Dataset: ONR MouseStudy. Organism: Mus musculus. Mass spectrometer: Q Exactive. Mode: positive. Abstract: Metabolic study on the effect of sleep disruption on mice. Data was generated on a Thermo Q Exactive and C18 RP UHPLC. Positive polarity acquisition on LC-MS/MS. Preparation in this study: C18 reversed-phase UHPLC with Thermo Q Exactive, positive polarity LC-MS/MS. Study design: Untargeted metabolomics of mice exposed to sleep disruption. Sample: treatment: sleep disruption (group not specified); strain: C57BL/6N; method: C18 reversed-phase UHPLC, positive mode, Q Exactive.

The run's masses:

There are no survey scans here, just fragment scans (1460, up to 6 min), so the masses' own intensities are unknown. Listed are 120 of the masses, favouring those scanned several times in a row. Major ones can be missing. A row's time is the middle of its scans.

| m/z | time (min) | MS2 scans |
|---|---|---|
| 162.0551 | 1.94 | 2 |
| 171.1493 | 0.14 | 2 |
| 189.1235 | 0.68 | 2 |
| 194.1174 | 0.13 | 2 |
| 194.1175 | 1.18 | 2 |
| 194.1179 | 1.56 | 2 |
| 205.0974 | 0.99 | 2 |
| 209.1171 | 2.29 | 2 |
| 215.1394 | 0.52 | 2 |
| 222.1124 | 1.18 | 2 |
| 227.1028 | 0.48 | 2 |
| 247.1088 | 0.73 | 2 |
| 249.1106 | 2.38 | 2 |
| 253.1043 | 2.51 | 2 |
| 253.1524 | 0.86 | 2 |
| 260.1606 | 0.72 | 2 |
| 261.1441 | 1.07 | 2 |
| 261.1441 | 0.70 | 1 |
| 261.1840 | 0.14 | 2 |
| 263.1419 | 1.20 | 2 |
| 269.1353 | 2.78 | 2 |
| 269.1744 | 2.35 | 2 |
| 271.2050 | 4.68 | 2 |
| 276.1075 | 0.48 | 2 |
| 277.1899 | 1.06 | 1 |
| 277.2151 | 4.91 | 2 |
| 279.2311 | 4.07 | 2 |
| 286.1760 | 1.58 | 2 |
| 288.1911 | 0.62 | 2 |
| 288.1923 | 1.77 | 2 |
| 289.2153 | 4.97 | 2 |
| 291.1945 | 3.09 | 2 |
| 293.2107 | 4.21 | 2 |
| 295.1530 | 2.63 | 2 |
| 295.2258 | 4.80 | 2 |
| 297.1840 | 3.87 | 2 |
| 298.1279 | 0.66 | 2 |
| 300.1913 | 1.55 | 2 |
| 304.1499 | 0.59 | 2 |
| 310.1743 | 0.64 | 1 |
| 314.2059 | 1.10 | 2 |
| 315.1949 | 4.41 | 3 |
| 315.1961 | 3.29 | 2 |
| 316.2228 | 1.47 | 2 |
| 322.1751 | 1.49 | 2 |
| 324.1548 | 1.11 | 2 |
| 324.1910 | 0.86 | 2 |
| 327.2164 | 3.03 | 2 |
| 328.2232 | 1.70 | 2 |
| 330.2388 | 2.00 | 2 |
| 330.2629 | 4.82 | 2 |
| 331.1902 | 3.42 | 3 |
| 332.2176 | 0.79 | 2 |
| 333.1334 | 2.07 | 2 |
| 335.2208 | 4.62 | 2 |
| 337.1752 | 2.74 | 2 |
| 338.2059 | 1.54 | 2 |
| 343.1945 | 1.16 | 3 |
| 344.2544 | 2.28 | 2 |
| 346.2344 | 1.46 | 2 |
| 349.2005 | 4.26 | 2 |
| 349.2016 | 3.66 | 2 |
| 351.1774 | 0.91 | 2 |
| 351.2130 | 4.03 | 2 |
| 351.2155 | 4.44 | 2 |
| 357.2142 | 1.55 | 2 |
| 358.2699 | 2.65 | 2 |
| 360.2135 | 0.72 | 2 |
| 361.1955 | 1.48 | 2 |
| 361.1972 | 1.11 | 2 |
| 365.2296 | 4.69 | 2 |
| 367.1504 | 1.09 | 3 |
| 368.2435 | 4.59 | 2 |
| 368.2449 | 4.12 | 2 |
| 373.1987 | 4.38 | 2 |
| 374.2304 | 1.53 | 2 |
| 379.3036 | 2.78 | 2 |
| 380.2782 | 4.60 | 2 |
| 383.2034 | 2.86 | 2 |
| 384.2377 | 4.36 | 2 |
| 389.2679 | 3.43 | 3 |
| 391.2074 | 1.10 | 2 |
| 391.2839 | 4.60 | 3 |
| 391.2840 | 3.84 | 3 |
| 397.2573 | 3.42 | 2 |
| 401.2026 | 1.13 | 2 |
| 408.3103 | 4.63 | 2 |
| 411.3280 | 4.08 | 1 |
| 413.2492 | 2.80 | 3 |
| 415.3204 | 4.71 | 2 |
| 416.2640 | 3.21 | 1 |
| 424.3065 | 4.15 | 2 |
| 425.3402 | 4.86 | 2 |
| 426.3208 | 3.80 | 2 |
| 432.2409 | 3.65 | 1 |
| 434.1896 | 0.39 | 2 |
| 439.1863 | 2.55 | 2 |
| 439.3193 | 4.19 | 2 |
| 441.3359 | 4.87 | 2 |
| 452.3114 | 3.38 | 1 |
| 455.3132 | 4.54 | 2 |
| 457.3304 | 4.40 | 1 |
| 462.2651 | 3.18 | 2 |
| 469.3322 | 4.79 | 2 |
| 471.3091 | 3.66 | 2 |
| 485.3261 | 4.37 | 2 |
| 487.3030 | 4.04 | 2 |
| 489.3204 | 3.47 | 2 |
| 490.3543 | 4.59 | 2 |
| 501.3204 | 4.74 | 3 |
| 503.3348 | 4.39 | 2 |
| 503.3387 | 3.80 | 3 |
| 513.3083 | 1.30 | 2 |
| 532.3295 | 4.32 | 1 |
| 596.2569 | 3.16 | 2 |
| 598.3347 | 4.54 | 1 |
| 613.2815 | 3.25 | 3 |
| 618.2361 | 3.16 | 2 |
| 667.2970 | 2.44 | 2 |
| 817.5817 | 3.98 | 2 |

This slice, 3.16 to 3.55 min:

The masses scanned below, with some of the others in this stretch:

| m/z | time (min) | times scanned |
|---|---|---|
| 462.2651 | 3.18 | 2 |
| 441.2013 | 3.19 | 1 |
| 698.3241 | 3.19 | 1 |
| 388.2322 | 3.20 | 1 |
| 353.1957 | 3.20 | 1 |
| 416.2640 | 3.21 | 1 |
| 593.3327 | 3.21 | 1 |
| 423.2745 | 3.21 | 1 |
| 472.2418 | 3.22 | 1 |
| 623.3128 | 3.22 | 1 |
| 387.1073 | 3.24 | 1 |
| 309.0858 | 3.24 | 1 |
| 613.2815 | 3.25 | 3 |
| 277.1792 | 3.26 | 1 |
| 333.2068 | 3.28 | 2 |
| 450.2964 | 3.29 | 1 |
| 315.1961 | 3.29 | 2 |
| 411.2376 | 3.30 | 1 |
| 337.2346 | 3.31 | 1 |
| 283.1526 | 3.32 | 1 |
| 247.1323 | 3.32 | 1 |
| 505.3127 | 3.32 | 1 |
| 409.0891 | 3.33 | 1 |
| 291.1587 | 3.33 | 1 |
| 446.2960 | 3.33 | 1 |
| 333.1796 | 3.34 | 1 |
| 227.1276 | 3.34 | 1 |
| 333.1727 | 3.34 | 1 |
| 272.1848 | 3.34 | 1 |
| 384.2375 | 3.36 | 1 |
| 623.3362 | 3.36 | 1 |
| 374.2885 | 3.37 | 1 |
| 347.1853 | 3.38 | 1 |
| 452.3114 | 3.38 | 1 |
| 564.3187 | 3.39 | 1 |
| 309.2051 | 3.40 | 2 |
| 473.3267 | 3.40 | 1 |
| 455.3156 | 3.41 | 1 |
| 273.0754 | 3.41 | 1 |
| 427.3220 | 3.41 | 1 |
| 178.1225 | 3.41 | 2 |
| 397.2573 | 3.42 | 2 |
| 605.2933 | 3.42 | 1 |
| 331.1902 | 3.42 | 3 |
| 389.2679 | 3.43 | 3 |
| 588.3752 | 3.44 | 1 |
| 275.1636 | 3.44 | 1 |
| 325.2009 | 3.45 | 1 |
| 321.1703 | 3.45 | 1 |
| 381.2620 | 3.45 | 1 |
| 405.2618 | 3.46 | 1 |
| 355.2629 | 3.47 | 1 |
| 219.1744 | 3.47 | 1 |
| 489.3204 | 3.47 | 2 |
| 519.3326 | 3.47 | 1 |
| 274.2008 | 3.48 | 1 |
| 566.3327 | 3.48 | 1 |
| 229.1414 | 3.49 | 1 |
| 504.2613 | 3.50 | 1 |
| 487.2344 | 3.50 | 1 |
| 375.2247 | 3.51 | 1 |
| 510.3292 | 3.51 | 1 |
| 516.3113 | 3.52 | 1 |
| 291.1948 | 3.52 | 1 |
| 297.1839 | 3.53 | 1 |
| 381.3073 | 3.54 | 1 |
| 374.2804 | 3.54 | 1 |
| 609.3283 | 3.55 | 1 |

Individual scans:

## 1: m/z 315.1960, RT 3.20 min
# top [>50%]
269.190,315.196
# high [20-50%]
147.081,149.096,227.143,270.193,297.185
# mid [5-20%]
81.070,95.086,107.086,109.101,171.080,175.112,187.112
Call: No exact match. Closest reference: 7-hydroxy-1,4a-dimethyl-9-oxo-7-propan-2-yl-2,3,4,4b,5,6,10,10a-octahydrophenanthrene-1-carboxylic acid, CC(C)C1(O)C=C2C(=O)CC3C(C)(C(=O)O)CCCC3(C)C2CC1 ([M+H-H2O]+ 317.2111), shifted by -2.0157 (-H2). That gives C20H27O3+. The formula is firmer than the structure.
Assigned peaks: 315.196 precursor; 297.185 C20H25O2+ (H2O lost); 269.190 C19H25O+ (CH2O2 lost); 227.143 C16H19O+ (C4H8O2 lost); 187.112 C13H15O+; 175.112 C12H15O+; 149.096 C10H13O+; 147.081 C10H11O+; 109.101 C8H13+; 107.086 C8H11+; 95.086 C7H11+; 81.070 C6H9+

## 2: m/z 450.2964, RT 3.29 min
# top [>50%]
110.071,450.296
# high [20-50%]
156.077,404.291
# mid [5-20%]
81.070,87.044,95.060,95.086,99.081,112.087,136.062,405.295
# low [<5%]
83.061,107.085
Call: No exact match. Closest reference: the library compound, CC12CCC(O)CC1CCC1C2C(O)CC2(C)C1CCC2(O)C(CO)NC(Cc1cnc[nH]1)C(=O)O ([M+H]+ 506.3225), shifted by -56.0262 (-C3H4O). So [M+H]+ of C24H39N3O5. The formula is firmer than the structure.
Assigned peaks: 450.296 precursor; 404.291 C23H38N3O3+ (CH2O2 lost); 156.077 C6H10N3O2+; 112.087 C5H10N3+; 110.071 C5H8N3+; 107.085 C8H11+; 95.086 C7H11+; 95.060 C5H7N2+; 83.061 C4H7N2+; 81.070 C6H9+

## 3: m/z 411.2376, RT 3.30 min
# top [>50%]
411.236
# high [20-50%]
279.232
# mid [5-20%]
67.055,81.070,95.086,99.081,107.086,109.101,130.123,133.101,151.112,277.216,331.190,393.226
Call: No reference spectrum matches. Candidate ion formulas, none certain: C23H31N4O3+ 0.20. Mass differences fit H2O to 393.226. Fragments with one fitting formula: 109.101 C8H13+, 107.086 C8H11+, 95.086 C7H11+, 81.070 C6H9+, 67.055 C5H7+.

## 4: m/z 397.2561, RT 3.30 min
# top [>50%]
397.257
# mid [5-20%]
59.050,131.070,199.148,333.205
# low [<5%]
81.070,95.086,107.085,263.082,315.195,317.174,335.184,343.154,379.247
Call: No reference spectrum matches. No formula scored well. Mass differences fit H2O to 379.247. Fragments with one fitting formula: 107.085 C8H11+, 95.086 C7H11+, 81.070 C6H9+, 59.050 C3H7O+.

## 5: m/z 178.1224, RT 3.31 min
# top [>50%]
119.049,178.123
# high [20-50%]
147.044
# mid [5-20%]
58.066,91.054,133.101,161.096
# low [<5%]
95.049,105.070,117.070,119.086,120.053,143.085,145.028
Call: C11H16NO+; most likely C11H16NO as [M]+. No structure assigned. Estimated probability 0.71.
Candidates for C11H16NO [M]+, with the chance of each: 31% (2-formylphenyl)methyl-trimethylazanium, C[N+](C)(C)Cc1ccccc1C=O; 18% trimethyl(phenacyl)azanium, C[N+](C)(C)CC(=O)c1ccccc1; 11% (3-formylphenyl)methyl-trimethylazanium, C[N+](C)(C)Cc1cccc(C=O)c1; 40% none of these
Assigned peaks: 178.123 precursor; 161.096 C11H13O+ (NH3 lost); 143.085 C11H11+ (H2O + NH3 lost); 119.086 C9H11+ (C2H5NO lost); 119.049 C8H7O+ (C3H9N lost); 95.049 C6H7O+ (C5H9N lost); 91.054 C7H7+ (C4H9NO lost); 58.066 C3H8N+

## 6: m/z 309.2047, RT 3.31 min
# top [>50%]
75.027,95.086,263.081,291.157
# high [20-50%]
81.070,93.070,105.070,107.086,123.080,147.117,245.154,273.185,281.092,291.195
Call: Ion formula C18H29O4+; adduct and structure open. Estimated probability 0.96.
Assigned peaks: 291.195 C18H27O3+ (H2O lost); 273.185 C18H25O2+ (2 H2O lost); 245.154 C16H21O2+; 147.117 C11H15+; 123.080 C8H11O+; 107.086 C8H11+; 105.070 C8H9+; 95.086 C7H11+; 93.070 C7H9+; 81.070 C6H9+

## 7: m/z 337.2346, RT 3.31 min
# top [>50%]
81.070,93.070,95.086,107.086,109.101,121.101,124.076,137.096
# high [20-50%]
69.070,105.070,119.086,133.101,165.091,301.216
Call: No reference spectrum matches. No formula scored well. Fragments with one fitting formula: 119.086 C9H11+, 109.101 C8H13+, 107.086 C8H11+, 105.070 C8H9+, 95.086 C7H11+, 93.070 C7H9+, 81.070 C6H9+, 69.070 C5H9+.

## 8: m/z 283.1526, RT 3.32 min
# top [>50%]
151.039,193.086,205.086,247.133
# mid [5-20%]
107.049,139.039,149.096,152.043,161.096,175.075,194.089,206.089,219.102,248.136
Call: C15H23O5+; most likely C15H22O5 as [M+H]+. No structure assigned. Estimated probability 0.88.
Assigned peaks: 247.133 C15H19O3+ (2 H2O lost); 219.102 C13H15O3+; 205.086 C12H13O3+; 193.086 C11H13O3+ (C4H10O2 lost); 161.096 C11H13O+; 151.039 C8H7O3+; 149.096 C10H13O+; 139.039 C7H7O3+; 107.049 C7H7O+

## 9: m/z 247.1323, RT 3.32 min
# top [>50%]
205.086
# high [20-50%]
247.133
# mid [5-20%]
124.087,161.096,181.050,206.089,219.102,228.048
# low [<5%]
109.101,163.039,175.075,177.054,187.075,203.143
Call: Comes out with scan 8, and the two masses fit one molecule, C15H22O5, as [M+H]+ there and [M+H-2H2O]+ here. That would make the ion C15H19O3+.
Assigned peaks: 247.133 precursor; 219.102 C13H15O3+ (C2H4 lost); 205.086 C12H13O3+ (C3H6 lost); 187.075 C12H11O2+ (C3H8O lost); 163.039 C9H7O3+ (C6H12 lost); 161.096 C11H13O+ (C4H6O2 lost)

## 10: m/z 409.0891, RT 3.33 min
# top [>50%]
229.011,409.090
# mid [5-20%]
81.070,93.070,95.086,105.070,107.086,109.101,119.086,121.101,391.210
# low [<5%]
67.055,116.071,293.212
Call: Ion formula probably C20H18NaO8+. Estimated probability 0.57.
Assigned peaks: 409.090 precursor; 229.011 C10H6NaO5+; 119.086 C9H11+; 109.101 C8H13+; 107.086 C8H11+; 105.070 C8H9+; 95.086 C7H11+; 93.070 C7H9+; 81.070 C6H9+; 67.055 C5H7+

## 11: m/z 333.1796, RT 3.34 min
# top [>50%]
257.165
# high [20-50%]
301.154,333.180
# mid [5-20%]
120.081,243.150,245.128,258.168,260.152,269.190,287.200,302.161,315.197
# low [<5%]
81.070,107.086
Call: C18H25N2O4+; most likely C18H24N2O4 as [M+H]+. No structure assigned. Estimated probability 0.73.
Assigned peaks: 333.180 precursor; 301.154 C17H21N2O3+ (CH4O lost); 257.165 C16H21N2O+ (C2H4O3 lost); 245.128 C14H17N2O2+ (C4H8O2 lost); 243.150 C15H19N2O+ (C3H6O3 lost); 120.081 C8H10N+; 107.086 C8H11+; 81.070 C6H9+

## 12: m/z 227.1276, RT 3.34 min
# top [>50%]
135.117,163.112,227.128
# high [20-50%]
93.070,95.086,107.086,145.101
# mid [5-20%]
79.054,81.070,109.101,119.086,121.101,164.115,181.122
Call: C12H19O4+; most likely C12H18O4 as [M+H]+. No structure assigned. Estimated probability 0.92.
Assigned peaks: 227.128 precursor; 181.122 C11H17O2+ (CH2O2 lost); 163.112 C11H15O+ (CH2O2 + H2O lost); 145.101 C11H13+; 135.117 C10H15+ (C2H4O4 lost); 119.086 C9H11+; 109.101 C8H13+; 107.086 C8H11+; 95.086 C7H11+; 93.070 C7H9+; 81.070 C6H9+; 79.054 C6H7+

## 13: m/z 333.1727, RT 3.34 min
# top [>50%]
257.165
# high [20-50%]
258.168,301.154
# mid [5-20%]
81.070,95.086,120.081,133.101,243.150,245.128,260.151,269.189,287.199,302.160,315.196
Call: Reads as calcium adduct ion (CaC16H30O3Na+). Estimated probability 0.53.

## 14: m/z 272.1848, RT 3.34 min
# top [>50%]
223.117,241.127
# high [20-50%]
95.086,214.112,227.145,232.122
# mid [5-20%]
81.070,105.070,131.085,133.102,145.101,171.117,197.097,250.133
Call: C14H26NO4+; most likely C14H22O4 as [M+NH4]+. No structure assigned. Much of the strong signal is not assigned to this ion.

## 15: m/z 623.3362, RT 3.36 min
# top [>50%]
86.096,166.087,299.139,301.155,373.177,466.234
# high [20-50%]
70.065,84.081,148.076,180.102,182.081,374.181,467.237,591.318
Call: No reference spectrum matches. No formula scored well. Fragments with one fitting formula: 86.096 C5H12N+, 84.081 C5H10N+, 70.065 C4H8N+.

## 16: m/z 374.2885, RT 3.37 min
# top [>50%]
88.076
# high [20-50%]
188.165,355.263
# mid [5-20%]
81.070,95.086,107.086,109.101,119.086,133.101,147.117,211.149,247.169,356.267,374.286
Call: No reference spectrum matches. Candidate ion formulas, none certain: C20H40NO5+ 0.23. Fragments with one fitting formula: 147.117 C11H15+, 119.086 C9H11+, 109.101 C8H13+, 107.086 C8H11+, 95.086 C7H11+, 88.076 C4H10NO+, 81.070 C6H9+.

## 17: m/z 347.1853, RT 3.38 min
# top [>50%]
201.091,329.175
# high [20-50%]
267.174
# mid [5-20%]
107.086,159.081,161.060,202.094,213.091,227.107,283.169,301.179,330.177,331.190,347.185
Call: Ion formula C20H27O5+; adduct and structure open. Estimated probability 1.00.
Assigned peaks: 347.185 precursor; 329.175 C20H25O4+ (H2O lost); 301.179 C19H25O3+ (CH2O2 lost); 283.169 C19H23O2+ (CH2O2 + H2O lost); 267.174 C19H23O+ (CH4O4 lost); 227.107 C15H15O2+; 213.091 C14H13O2+; 201.091 C13H13O2+; 161.060 C10H9O2+; 159.081 C11H11O+; 107.086 C8H11+

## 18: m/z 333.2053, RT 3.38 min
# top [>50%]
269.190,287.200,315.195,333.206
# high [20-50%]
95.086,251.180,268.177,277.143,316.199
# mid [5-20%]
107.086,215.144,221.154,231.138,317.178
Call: Ion formula C20H29O4+; adduct and structure open. Estimated probability 1.00.
Assigned peaks: 333.206 precursor; 315.195 C20H27O3+ (H2O lost); 287.200 C19H27O2+ (CH2O2 lost); 277.143 C16H21O4+ (C4H8 lost); 269.190 C19H25O+ (CH2O2 + H2O lost); 251.180 C19H23+; 231.138 C15H19O2+; 221.154 C14H21O2+; 215.144 C15H19O+; 107.086 C8H11+; 95.086 C7H11+

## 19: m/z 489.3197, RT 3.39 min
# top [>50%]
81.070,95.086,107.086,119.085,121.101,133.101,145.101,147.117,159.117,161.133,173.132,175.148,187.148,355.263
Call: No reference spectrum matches. No formula scored well. Fragments with one fitting formula: 173.132 C13H17+, 161.133 C12H17+, 159.117 C12H15+, 147.117 C11H15+, 145.101 C11H13+, 119.085 C9H11+, 107.086 C8H11+, 95.086 C7H11+, 81.070 C6H9+.

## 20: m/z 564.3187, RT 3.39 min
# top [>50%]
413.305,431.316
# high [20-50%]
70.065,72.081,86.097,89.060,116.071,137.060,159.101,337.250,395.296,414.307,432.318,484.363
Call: Ion formula probably C27H50NO9S+. Estimated probability 0.53.
Assigned peaks: 484.363 C27H50NO6+ (SO3 lost); 431.316 C24H47O4S+; 395.296 C24H43O2S+; 159.101 C8H15O3+; 137.060 C8H9O2+; 89.060 C4H9O2+

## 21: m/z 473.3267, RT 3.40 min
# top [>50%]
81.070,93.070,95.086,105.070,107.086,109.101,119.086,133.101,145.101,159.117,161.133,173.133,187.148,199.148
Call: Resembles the [M+H-H2O]+ spectrum of Asiatic Acid (CC1CCC2(C(=O)O)CCC3(C)C(=CCC4C5(C)CC(O)C(O)C(C)(CO)C5CCC43C)C2C1C, m/z 471.3469); the precursor differs by +O -CH2. That gives C29H45O5+. The formula is firmer than the structure.
Assigned peaks: 199.148 C15H19+; 187.148 C14H19+; 173.133 C13H17+; 161.133 C12H17+; 159.117 C12H15+; 145.101 C11H13+; 119.086 C9H11+; 109.101 C8H13+; 107.086 C8H11+; 105.070 C8H9+; 95.086 C7H11+; 93.070 C7H9+; 81.070 C6H9+

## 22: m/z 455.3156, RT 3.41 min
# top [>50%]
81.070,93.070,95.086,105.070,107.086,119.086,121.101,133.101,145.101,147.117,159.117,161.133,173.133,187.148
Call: Level 3: related to the [M+H-H2O]+ ion of Asiatic Acid, CC1CCC2(C(=O)O)CCC3(C)C(=CCC4C5(C)CC(O)C(O)C(C)(CO)C5CCC43C)C2C1C, with -CH4 (-16.0313 Da). Ion formula C29H43O4+. The link is tentative.
Assigned peaks: 187.148 C14H19+; 173.133 C13H17+; 161.133 C12H17+; 159.117 C12H15+; 147.117 C11H15+; 145.101 C11H13+; 119.086 C9H11+; 107.086 C8H11+; 105.070 C8H9+; 95.086 C7H11+; 93.070 C7H9+; 81.070 C6H9+

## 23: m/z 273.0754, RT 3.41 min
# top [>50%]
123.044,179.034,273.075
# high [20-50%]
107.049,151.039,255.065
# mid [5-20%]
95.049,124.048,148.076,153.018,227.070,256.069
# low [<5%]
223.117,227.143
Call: Tentatively BIDD:ER0071, O=C1c2c(O)cc(O)cc2OCC1c1ccc(O)cc1 (C15H12O5, [M+H]+). Estimated probability 0.51.
Candidates for C15H12O5 [M+H]+, with the chance of each: 51% BIDD:ER0071, O=C1c2c(O)cc(O)cc2OCC1c1ccc(O)cc1; 18% 6-Hydroxydihydrodaidzein, O=C1c2cc(O)c(O)cc2OCC1c1ccc(O)cc1; 5% 8-Hydroxydihydrodaidzein, O=C1c2ccc(O)c(O)c2OCC1c1ccc(O)cc1; 4% 7,8-dihydroxy-3-(4-hydroxyphenyl)-3,4-dihydrochromen-2-one, O=C1Oc2c(ccc(O)c2O)CC1c1ccc(O)cc1; 22% none of these
Assigned peaks: 273.075 precursor; 255.065 C15H11O4+ (H2O lost); 227.070 C14H11O3+ (CH2O2 lost); 179.034 C9H7O4+ (C6H6O lost); 153.018 C7H5O4+; 151.039 C8H7O3+; 123.044 C7H7O2+; 107.049 C7H7O+; 95.049 C6H7O+

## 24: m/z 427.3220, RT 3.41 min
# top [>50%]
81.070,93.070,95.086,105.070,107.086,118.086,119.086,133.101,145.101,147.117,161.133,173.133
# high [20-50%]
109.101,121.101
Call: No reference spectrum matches. No formula scored well. Fragments with one fitting formula: 173.133 C13H17+, 161.133 C12H17+, 147.117 C11H15+, 145.101 C11H13+, 119.086 C9H11+, 118.086 C5H12NO2+, 109.101 C8H13+, 107.086 C8H11+, 105.070 C8H9+, 95.086 C7H11+, 93.070 C7H9+, 81.070 C6H9+.

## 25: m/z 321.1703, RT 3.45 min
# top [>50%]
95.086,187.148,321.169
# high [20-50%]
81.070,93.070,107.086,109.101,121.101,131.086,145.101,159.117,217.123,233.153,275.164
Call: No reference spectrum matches. Candidate ion formulas, none certain: C19H21N4O+ 0.22. Mass differences fit CH2O2 to 275.164, C6H10O5 to 159.117. Fragments with one fitting formula: 159.117 C12H15+, 145.101 C11H13+, 131.086 C10H11+, 109.101 C8H13+, 107.086 C8H11+, 95.086 C7H11+, 93.070 C7H9+, 81.070 C6H9+.

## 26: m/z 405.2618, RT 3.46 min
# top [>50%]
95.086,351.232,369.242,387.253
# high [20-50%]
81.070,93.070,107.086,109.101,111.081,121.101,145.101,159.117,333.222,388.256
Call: C24H37O5+; most likely C24H36O5 as [M+H]+. No structure assigned. Estimated probability 0.83.
Candidates for C24H36O5 [M+H]+, with the chance of each: 5% 6,7-diketolithocholic acid, CC(CCC(=O)O)C1CCC2C3C(=O)C(=O)C4CC(O)CCC4(C)C3CCC12C; 4% 3alpha,12alpha-Dihydroxy-6-oxo-5beta-chol-7-en-24-oic Acid, CC(CCC(=O)O)C1CCC2C3=CC(=O)C4CC(O)CCC4(C)C3CC(O)C21C; 3% 2beta,3beta-Dihydroxy-6-oxo-5alpha-chol-7-en-24-oic acid, CC(CCC(=O)O)C1CCC2C3=CC(=O)C4CC(O)C(O)CC4(C)C3CCC21C; 88% none of these
Assigned peaks: 387.253 C24H35O4+ (H2O lost); 369.242 C24H33O3+ (2 H2O lost); 351.232 C24H31O2+ (3 H2O lost); 333.222 C24H29O+; 159.117 C12H15+; 145.101 C11H13+; 111.081 C7H11O+; 109.101 C8H13+; 107.086 C8H11+; 95.086 C7H11+; 93.070 C7H9+; 81.070 C6H9+

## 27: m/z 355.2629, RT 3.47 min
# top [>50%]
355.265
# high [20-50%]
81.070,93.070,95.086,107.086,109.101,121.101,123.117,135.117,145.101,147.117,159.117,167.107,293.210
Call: Ion formula C24H35O2+; adduct and structure open. Estimated probability 0.92.
Assigned peaks: 355.265 precursor; 167.107 C10H15O2+; 159.117 C12H15+; 147.117 C11H15+; 145.101 C11H13+; 135.117 C10H15+; 123.117 C9H15+; 109.101 C8H13+; 107.086 C8H11+; 95.086 C7H11+; 93.070 C7H9+; 81.070 C6H9+

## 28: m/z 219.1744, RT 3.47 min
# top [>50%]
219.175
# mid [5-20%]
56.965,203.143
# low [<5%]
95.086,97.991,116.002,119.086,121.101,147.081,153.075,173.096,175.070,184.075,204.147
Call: Ion formula C15H23O+; adduct and structure open. Estimated probability 0.98.
Assigned peaks: 219.175 precursor; 203.143 C14H19O+ (CH4 lost); 147.081 C10H11O+ (C5H12 lost); 119.086 C9H11+; 95.086 C7H11+

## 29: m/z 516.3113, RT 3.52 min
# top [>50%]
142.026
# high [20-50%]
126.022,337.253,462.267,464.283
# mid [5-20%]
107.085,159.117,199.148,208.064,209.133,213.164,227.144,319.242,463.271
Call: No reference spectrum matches. No formula scored well. Fragments with one fitting formula: 159.117 C12H15+, 107.085 C8H11+.

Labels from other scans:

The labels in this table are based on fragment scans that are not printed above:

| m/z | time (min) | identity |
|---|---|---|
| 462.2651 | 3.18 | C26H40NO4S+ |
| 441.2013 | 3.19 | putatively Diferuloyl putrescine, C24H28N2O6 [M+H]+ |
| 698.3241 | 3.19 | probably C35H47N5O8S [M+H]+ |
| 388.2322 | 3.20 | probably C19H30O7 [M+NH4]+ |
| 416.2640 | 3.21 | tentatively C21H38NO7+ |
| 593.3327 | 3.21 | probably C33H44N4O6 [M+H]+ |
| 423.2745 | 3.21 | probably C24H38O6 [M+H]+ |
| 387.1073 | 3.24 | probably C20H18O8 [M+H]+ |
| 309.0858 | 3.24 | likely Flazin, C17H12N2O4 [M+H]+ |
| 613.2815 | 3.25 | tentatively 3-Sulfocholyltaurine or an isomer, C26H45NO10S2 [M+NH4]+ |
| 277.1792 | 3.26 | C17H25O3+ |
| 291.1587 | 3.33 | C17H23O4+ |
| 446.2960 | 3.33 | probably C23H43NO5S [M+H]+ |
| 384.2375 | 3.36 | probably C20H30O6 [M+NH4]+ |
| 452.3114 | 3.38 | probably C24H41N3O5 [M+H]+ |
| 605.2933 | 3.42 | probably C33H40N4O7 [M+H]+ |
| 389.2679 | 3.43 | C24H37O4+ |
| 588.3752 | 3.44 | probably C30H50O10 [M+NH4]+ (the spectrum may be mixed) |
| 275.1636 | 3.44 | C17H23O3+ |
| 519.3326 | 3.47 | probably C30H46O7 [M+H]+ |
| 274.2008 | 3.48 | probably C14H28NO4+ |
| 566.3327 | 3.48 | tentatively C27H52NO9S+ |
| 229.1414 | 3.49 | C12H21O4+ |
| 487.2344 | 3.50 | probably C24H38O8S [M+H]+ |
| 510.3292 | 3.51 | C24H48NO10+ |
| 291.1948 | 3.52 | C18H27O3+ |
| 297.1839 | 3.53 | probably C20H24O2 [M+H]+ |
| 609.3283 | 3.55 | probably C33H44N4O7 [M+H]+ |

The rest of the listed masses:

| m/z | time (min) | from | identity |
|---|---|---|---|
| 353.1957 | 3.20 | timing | probably [M+H-H2O]+ of the molecule that gives 388.2322 (C19H30O7) |
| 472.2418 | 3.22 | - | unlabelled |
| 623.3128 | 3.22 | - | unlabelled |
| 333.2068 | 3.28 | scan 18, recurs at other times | C20H29O4+ (perhaps background, or a peak's tail) |
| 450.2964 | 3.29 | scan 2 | probably C24H39N3O5 [M+H]+ |
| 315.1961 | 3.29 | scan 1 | C20H27O3+ |
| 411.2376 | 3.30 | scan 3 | unlabelled |
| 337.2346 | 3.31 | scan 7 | unlabelled |
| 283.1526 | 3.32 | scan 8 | probably C15H22O5 [M+H]+ |
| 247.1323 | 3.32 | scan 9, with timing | probably [M+H-2H2O]+ of the molecule that gives 283.1526 (C15H22O5) |
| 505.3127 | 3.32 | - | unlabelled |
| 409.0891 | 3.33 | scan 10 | tentatively C20H18NaO8+ |
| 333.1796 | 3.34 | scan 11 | probably C18H24N2O4 [M+H]+ |
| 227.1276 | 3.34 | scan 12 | probably C12H18O4 [M+H]+ |
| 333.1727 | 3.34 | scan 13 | probably a calcium adduct ion |
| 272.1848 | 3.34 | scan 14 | probably C14H22O4 [M+NH4]+ (the spectrum may be mixed) |
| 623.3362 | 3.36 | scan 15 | unlabelled |
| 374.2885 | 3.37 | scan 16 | unlabelled |
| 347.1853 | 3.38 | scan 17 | C20H27O5+ |
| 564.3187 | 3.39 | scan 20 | tentatively C27H50NO9S+ |
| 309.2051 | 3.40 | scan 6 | C18H29O4+ |
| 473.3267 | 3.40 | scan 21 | C29H45O5+ |
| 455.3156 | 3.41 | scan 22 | C29H43O4+ |
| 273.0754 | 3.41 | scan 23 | tentatively BIDD:ER0071, C15H12O5 [M+H]+ |
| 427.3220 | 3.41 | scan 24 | unlabelled |
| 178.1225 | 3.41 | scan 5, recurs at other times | probably C11H16NO [M]+ (perhaps background, or a peak's tail) |
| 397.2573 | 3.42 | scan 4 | unlabelled |
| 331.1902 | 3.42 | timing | probably [M+H-2H2O]+ of the molecule that gives 384.2375 (C20H30O6) |
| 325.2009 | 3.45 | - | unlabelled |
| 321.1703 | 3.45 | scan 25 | unlabelled |
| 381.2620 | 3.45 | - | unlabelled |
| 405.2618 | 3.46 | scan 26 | probably C24H36O5 [M+H]+ |
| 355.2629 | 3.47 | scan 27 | C24H35O2+ |
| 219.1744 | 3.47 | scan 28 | C15H23O+ |
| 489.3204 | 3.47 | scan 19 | unlabelled |
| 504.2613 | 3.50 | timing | probably [M+NH4]+ of the molecule that gives 487.2344 (C24H38O8S) |
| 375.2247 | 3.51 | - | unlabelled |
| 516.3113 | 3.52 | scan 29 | unlabelled |
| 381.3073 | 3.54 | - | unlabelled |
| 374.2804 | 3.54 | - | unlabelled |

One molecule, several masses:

- At 3.20 min, 2 masses probably come from one molecule, C19H30O7: 388.2322 [M+NH4]+ and 353.1957 [M+H-H2O]+.
- At 3.32 min, 2 masses probably come from one molecule, C15H22O5: 283.1526 [M+H]+ and 247.1323 [M+H-2H2O]+.
- At 3.36 min, 2 masses probably come from one molecule, C20H30O6: 384.2375 [M+NH4]+ and 331.1902 [M+H-2H2O]+.
- At 3.50 min, 2 masses probably come from one molecule, C24H38O8S: 487.2344 [M+H]+ and 504.2613 [M+NH4]+.